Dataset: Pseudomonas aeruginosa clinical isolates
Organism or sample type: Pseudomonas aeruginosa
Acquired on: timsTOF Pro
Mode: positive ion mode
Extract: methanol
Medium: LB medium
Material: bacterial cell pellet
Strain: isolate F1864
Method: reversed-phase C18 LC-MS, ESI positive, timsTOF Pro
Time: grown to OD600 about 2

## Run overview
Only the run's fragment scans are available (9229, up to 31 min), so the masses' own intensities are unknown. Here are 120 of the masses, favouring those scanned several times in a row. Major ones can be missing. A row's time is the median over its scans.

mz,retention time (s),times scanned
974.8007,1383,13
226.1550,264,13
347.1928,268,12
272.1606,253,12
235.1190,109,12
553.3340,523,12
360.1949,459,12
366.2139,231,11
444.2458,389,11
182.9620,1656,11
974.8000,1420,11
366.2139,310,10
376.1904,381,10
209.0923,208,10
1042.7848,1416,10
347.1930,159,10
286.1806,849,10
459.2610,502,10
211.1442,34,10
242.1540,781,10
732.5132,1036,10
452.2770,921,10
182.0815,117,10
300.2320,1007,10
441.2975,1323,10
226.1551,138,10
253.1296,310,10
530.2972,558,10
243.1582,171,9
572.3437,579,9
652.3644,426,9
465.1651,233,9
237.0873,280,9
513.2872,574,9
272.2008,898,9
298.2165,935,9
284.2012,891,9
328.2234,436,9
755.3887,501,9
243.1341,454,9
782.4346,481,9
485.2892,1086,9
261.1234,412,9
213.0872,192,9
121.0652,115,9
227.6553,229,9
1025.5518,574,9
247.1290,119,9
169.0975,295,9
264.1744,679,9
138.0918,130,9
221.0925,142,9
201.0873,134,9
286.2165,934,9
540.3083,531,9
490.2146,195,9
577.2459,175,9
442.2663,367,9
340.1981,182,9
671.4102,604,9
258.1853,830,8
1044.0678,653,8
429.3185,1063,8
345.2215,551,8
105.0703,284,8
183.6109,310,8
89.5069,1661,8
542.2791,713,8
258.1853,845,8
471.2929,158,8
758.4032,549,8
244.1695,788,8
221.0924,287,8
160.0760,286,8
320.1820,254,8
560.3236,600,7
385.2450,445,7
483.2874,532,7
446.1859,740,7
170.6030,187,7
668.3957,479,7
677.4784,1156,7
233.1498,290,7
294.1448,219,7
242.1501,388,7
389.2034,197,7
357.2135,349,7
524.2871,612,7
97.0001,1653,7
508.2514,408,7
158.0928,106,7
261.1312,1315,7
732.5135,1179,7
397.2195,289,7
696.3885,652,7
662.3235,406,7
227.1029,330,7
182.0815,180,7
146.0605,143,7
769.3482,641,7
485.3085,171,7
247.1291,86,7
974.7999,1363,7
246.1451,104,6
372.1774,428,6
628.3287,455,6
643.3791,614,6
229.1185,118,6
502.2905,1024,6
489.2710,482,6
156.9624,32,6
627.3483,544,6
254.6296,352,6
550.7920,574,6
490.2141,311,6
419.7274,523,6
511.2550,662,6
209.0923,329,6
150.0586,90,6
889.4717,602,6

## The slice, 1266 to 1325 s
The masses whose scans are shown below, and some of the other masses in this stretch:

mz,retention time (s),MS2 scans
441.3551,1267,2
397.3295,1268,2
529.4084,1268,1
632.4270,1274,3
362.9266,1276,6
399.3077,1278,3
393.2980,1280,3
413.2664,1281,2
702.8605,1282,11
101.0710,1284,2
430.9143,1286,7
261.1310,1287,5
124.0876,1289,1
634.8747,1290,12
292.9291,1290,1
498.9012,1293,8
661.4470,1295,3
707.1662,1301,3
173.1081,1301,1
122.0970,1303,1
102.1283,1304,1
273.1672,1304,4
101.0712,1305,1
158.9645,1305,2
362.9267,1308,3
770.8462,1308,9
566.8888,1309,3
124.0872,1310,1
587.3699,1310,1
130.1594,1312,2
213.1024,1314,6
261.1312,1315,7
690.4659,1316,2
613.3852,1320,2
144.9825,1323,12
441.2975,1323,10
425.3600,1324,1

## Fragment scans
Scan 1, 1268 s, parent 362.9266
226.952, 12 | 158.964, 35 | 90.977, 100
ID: Likely salt cluster ion. Estimated probability 0.94.

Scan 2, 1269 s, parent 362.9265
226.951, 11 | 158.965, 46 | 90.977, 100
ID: Likely salt cluster ion. Estimated probability 0.94.

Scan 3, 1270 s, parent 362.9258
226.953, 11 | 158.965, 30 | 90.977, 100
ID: Likely salt cluster ion. Estimated probability 0.94.

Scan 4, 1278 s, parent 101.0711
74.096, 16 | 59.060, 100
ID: C4H9N2O+; most likely C4H8N2O as [M+H]+. No structure assigned. Estimated probability 0.81.
Possible structures for C4H8N2O [M+H]+ (probability): N-(1-aminoethylidene)acetamide, CC(=O)N=C(C)N (0.20); N-(methyliminomethyl)acetamide, CN=CNC(C)=O (0.05); not listed (0.75)
Peak formulas, by exact mass: 59.060 C2H7N2+ loss of C2H2O

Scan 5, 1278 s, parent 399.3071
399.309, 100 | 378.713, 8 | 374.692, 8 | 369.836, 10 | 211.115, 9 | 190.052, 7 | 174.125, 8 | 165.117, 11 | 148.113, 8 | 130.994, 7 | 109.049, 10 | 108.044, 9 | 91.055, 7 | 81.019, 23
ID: By mass alone: 148.113 C10H14N+, 109.049 C3H9O4+, 91.055 C7H7+. Formula: undetermined. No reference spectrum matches.

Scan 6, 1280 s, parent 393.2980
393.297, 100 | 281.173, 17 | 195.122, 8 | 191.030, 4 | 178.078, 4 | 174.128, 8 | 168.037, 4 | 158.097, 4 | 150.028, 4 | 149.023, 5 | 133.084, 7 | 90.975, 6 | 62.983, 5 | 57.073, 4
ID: Best ion formula, uncertain: C22H42NaO4+. This scan alone may not settle the call.

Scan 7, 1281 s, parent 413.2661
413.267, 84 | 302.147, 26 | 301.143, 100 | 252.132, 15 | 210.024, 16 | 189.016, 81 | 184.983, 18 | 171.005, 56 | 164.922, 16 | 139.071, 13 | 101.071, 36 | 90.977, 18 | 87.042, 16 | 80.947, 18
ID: [M+Na]+ of C24H38O4; probably Diisooctyl phthalate, CC(C)CCCCCOC(=O)c1ccccc1C(=O)OCCCCCC(C)C or a near isomer.

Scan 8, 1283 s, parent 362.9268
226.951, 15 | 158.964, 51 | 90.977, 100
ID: Likely salt cluster ion. Estimated probability 0.80.

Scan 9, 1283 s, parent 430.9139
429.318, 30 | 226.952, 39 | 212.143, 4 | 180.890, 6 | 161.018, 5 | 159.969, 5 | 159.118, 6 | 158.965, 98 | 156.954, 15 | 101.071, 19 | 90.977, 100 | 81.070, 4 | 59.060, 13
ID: Likely salt cluster ion. Estimated probability 0.84.

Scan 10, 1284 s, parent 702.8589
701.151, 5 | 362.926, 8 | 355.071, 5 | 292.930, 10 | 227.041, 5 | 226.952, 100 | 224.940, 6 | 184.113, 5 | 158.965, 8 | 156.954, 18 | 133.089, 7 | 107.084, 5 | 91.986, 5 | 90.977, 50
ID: Likely salt cluster ion. This scan alone may not settle the call. Estimated probability 0.80.

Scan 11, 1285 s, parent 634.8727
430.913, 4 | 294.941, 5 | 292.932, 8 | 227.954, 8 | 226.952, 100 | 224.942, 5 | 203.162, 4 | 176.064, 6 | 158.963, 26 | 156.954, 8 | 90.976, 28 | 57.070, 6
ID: Likely salt cluster ion. Estimated probability 0.80.

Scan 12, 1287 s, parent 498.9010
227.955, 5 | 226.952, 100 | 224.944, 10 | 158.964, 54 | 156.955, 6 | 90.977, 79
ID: Likely salt cluster ion. Estimated probability 0.96.

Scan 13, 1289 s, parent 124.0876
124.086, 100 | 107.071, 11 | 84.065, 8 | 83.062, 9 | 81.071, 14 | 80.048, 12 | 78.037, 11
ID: Best ion formula, uncertain: C6H10N3+. This scan alone may not settle the call.

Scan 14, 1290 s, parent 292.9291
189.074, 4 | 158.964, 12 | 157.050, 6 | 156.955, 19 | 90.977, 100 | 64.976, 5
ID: Likely inorganic or metal-containing ion. Estimated probability 0.80.

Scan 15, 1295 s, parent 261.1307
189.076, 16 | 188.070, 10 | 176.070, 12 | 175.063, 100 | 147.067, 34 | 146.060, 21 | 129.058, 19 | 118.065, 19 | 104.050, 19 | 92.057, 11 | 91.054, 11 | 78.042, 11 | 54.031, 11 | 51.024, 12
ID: By mass alone: 118.065 C8H8N+, 91.054 C7H7+. Formula: undetermined. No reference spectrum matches.

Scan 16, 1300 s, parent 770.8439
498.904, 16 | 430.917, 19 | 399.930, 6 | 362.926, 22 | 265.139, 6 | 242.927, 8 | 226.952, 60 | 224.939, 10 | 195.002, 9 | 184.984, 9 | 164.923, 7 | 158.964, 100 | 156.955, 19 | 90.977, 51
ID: Likely salt cluster ion: C8H15O23P2Na10+. This scan alone may not settle the call. Estimated probability 0.72.

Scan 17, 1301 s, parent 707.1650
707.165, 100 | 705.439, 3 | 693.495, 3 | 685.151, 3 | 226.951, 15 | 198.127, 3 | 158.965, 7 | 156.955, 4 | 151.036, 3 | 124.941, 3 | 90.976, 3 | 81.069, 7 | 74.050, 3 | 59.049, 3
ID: By mass alone: 59.049 C3H7O+. Formula: undetermined. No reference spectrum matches.

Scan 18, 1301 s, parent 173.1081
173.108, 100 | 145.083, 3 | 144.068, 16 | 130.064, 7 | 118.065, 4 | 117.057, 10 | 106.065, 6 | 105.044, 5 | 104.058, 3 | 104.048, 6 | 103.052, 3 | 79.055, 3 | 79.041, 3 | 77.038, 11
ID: Best ion formula, uncertain: C11H13N2+. Estimated probability 0.65.
Peak formulas, by exact mass: 77.038 C6H5+ loss of C5H8N2; 105.044 C6H5N2+ loss of C5H8; 106.065 C7H8N+ loss of C4H5N; 117.057 C8H7N+•; 118.065 C8H8N+ loss of C3H5N; 130.064 C9H8N+ loss of C2H5N; 144.068 C9H8N2+•; 173.108 precursor

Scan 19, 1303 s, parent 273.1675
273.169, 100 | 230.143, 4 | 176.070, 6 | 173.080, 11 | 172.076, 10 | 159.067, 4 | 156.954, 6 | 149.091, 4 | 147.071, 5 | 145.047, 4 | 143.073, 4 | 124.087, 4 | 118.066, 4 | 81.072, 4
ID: By mass alone: 124.087 C6H10N3+, 118.066 C8H8N+. Formula: undetermined. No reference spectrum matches.

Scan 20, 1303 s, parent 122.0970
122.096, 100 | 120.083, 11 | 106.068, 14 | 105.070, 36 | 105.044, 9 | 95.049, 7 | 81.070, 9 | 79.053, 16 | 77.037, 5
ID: Composition C8H12N+; not identified further. This scan alone may not settle the call.

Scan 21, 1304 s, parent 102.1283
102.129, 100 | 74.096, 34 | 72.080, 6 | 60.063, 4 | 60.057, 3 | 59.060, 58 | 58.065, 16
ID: Composition C6H16N+; not identified further.

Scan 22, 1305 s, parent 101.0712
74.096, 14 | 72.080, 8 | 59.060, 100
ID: C4H9N2O+; most likely C4H8N2O as [M+H]+. No structure assigned. Estimated probability 0.82. Class: Carboxylic acids and derivatives.
Possible structures for C4H8N2O [M+H]+ (probability): N-(1-aminoethylidene)acetamide, CC(=O)N=C(C)N (0.20); N-(methyliminomethyl)acetamide, CN=CNC(C)=O (0.05); not listed (0.75)
Peak formulas, by exact mass: 59.060 C2H7N2+ loss of C2H2O

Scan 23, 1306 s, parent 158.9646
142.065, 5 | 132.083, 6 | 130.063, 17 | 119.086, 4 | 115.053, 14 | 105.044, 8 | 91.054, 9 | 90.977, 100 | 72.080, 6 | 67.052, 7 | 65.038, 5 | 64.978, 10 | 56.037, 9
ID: Likely salt cluster ion. Estimated probability 0.80.

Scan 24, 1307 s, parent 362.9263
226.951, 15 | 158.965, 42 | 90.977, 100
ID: Likely salt cluster ion. Estimated probability 0.94.

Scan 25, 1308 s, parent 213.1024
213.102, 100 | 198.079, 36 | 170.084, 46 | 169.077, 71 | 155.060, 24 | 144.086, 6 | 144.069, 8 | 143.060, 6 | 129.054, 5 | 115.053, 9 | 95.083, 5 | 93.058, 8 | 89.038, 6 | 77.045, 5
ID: Formula C13H12N2O, ion [M+H]+. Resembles Harmine (COc1ccc2c(c1)[nH]c1c(C)nccc12) but not peak for peak; possibly an isomer.
Peak formulas, by exact mass: 93.058 C6H7N+•; 155.060 C10H7N2+ loss of C3H6O; 169.077 C11H9N2+ loss of C2H4O; 170.084 C11H10N2+•; 198.079 C12H10N2O+•; 213.102 precursor

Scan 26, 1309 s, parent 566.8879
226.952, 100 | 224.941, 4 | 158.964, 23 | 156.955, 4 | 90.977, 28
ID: Likely salt cluster ion. Estimated probability 0.80.

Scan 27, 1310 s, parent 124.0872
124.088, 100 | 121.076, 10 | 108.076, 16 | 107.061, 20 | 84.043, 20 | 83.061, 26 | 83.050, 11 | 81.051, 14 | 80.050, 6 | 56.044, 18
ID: Composition C6H10N3+; not identified further.

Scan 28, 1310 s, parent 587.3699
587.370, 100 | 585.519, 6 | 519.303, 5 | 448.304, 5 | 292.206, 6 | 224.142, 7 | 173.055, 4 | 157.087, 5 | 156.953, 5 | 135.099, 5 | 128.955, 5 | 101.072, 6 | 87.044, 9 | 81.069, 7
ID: By mass alone: 173.055 C6H9N2O4+, 157.087 C8H13O3+, 101.072 C4H9N2O+, 87.044 C4H7O2+, 81.069 C6H9+. Formula: undetermined. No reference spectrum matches.

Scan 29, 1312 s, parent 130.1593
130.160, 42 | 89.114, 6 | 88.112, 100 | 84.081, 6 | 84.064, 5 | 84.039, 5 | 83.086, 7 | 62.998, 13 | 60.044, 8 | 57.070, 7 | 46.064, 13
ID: Composition C8H20N+; not identified further. Estimated probability 1.00.
Peak formulas, by exact mass: 46.064 C2H8N+ loss of C6H12; 57.070 C4H9+ loss of C4H11N; 88.112 C5H14N+ loss of C3H6; 130.160 precursor

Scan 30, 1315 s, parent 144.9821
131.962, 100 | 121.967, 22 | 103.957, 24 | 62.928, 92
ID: Likely inorganic or metal-containing ion. Estimated probability 0.80.

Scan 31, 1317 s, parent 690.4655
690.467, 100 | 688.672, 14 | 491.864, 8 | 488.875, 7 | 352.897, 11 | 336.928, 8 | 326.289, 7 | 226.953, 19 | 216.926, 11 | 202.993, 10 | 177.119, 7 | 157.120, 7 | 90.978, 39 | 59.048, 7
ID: Formula: undetermined. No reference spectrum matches.

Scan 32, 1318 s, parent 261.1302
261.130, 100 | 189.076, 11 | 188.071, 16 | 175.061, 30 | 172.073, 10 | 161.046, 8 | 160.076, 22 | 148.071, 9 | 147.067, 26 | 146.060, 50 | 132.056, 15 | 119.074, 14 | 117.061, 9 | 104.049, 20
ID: By mass alone: 104.049 C7H6N+. Formula: undetermined. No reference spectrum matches.

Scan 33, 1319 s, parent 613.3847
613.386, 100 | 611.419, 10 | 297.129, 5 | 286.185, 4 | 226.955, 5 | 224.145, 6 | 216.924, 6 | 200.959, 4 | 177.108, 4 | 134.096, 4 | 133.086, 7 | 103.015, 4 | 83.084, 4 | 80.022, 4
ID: By mass alone: 134.096 C9H12N+. Formula: undetermined. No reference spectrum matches.

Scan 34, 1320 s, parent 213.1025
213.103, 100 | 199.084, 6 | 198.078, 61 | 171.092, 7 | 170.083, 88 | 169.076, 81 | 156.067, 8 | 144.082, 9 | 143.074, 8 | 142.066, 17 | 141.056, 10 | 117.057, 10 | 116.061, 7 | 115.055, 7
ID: Level 2: Harmine | C13H12N2O | [M+H]+ | COc1ccc2c(c1)[nH]c1c(C)nccc12 No standard was run, so an isomer is possible.
Peak formulas, by exact mass: 142.066 C10H8N+ loss of C3H5NO; 169.076 C11H9N2+ loss of C2H4O; 170.083 C11H10N2+•; 171.092 C11H11N2+ loss of C2H2O; 198.078 C12H10N2O+•; 213.103 precursor

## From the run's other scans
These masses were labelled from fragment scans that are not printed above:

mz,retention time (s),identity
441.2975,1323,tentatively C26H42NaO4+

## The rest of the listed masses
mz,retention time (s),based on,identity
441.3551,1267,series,"likely a PEG-type polymer or detergent, one of a series with steps of C2H4O"
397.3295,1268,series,"likely a PEG-type polymer or detergent, one of a series with steps of C2H4O"
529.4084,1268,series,"likely a PEG-type polymer or detergent, one of a series with steps of C2H4O"
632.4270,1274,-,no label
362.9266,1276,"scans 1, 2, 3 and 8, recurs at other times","probably a salt cluster ion (perhaps background, or a peak's tail)"
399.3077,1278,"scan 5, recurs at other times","no label (perhaps background, or a peak's tail)"
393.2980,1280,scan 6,tentatively C22H42NaO4+
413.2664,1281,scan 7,"likely Diisooctyl phthalate or an isomer, C24H38O4 [M+Na]+, usually a lab contaminant"
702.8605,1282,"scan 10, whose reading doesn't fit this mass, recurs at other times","no label (perhaps background, or a peak's tail)"
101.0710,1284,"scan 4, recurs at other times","probably C4H8N2O [M+H]+ (perhaps background, or a peak's tail)"
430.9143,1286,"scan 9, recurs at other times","probably a salt cluster ion (perhaps background, or a peak's tail)"
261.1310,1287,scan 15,no label
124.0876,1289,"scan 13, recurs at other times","tentatively C6H10N3+ (perhaps background, or a peak's tail)"
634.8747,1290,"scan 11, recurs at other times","probably a salt cluster ion (perhaps background, or a peak's tail)"
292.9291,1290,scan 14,probably an inorganic or metal-containing ion
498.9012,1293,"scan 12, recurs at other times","probably a salt cluster ion (perhaps background, or a peak's tail)"
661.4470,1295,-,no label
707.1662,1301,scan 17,no label
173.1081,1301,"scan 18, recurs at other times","tentatively C11H13N2+ (perhaps background, or a peak's tail)"
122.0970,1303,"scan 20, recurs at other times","probably C8H12N+ (perhaps background, or a peak's tail)"
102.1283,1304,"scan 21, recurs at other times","probably C6H16N+ (perhaps background, or a peak's tail)"
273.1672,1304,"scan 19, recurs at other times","no label (perhaps background, or a peak's tail)"
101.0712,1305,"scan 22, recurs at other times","probably C4H8N2O [M+H]+ (perhaps background, or a peak's tail)"
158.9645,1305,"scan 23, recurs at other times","probably a salt cluster ion (perhaps background, or a peak's tail)"
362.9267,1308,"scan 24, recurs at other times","probably a salt cluster ion (perhaps background, or a peak's tail)"
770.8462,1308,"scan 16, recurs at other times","probably a salt cluster ion (perhaps background, or a peak's tail)"
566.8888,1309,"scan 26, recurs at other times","probably a salt cluster ion (perhaps background, or a peak's tail)"
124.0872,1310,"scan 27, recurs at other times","probably C6H10N3+ (perhaps background, or a peak's tail)"
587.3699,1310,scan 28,no label
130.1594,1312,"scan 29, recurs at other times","C8H20N+ (perhaps background, or a peak's tail)"
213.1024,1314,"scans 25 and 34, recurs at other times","putatively Harmine, C13H12N2O [M+H]+ (perhaps background, or a peak's tail)"
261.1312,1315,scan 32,no label
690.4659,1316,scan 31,no label
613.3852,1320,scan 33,no label
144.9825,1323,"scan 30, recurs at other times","probably an inorganic or metal-containing ion (perhaps background, or a peak's tail)"
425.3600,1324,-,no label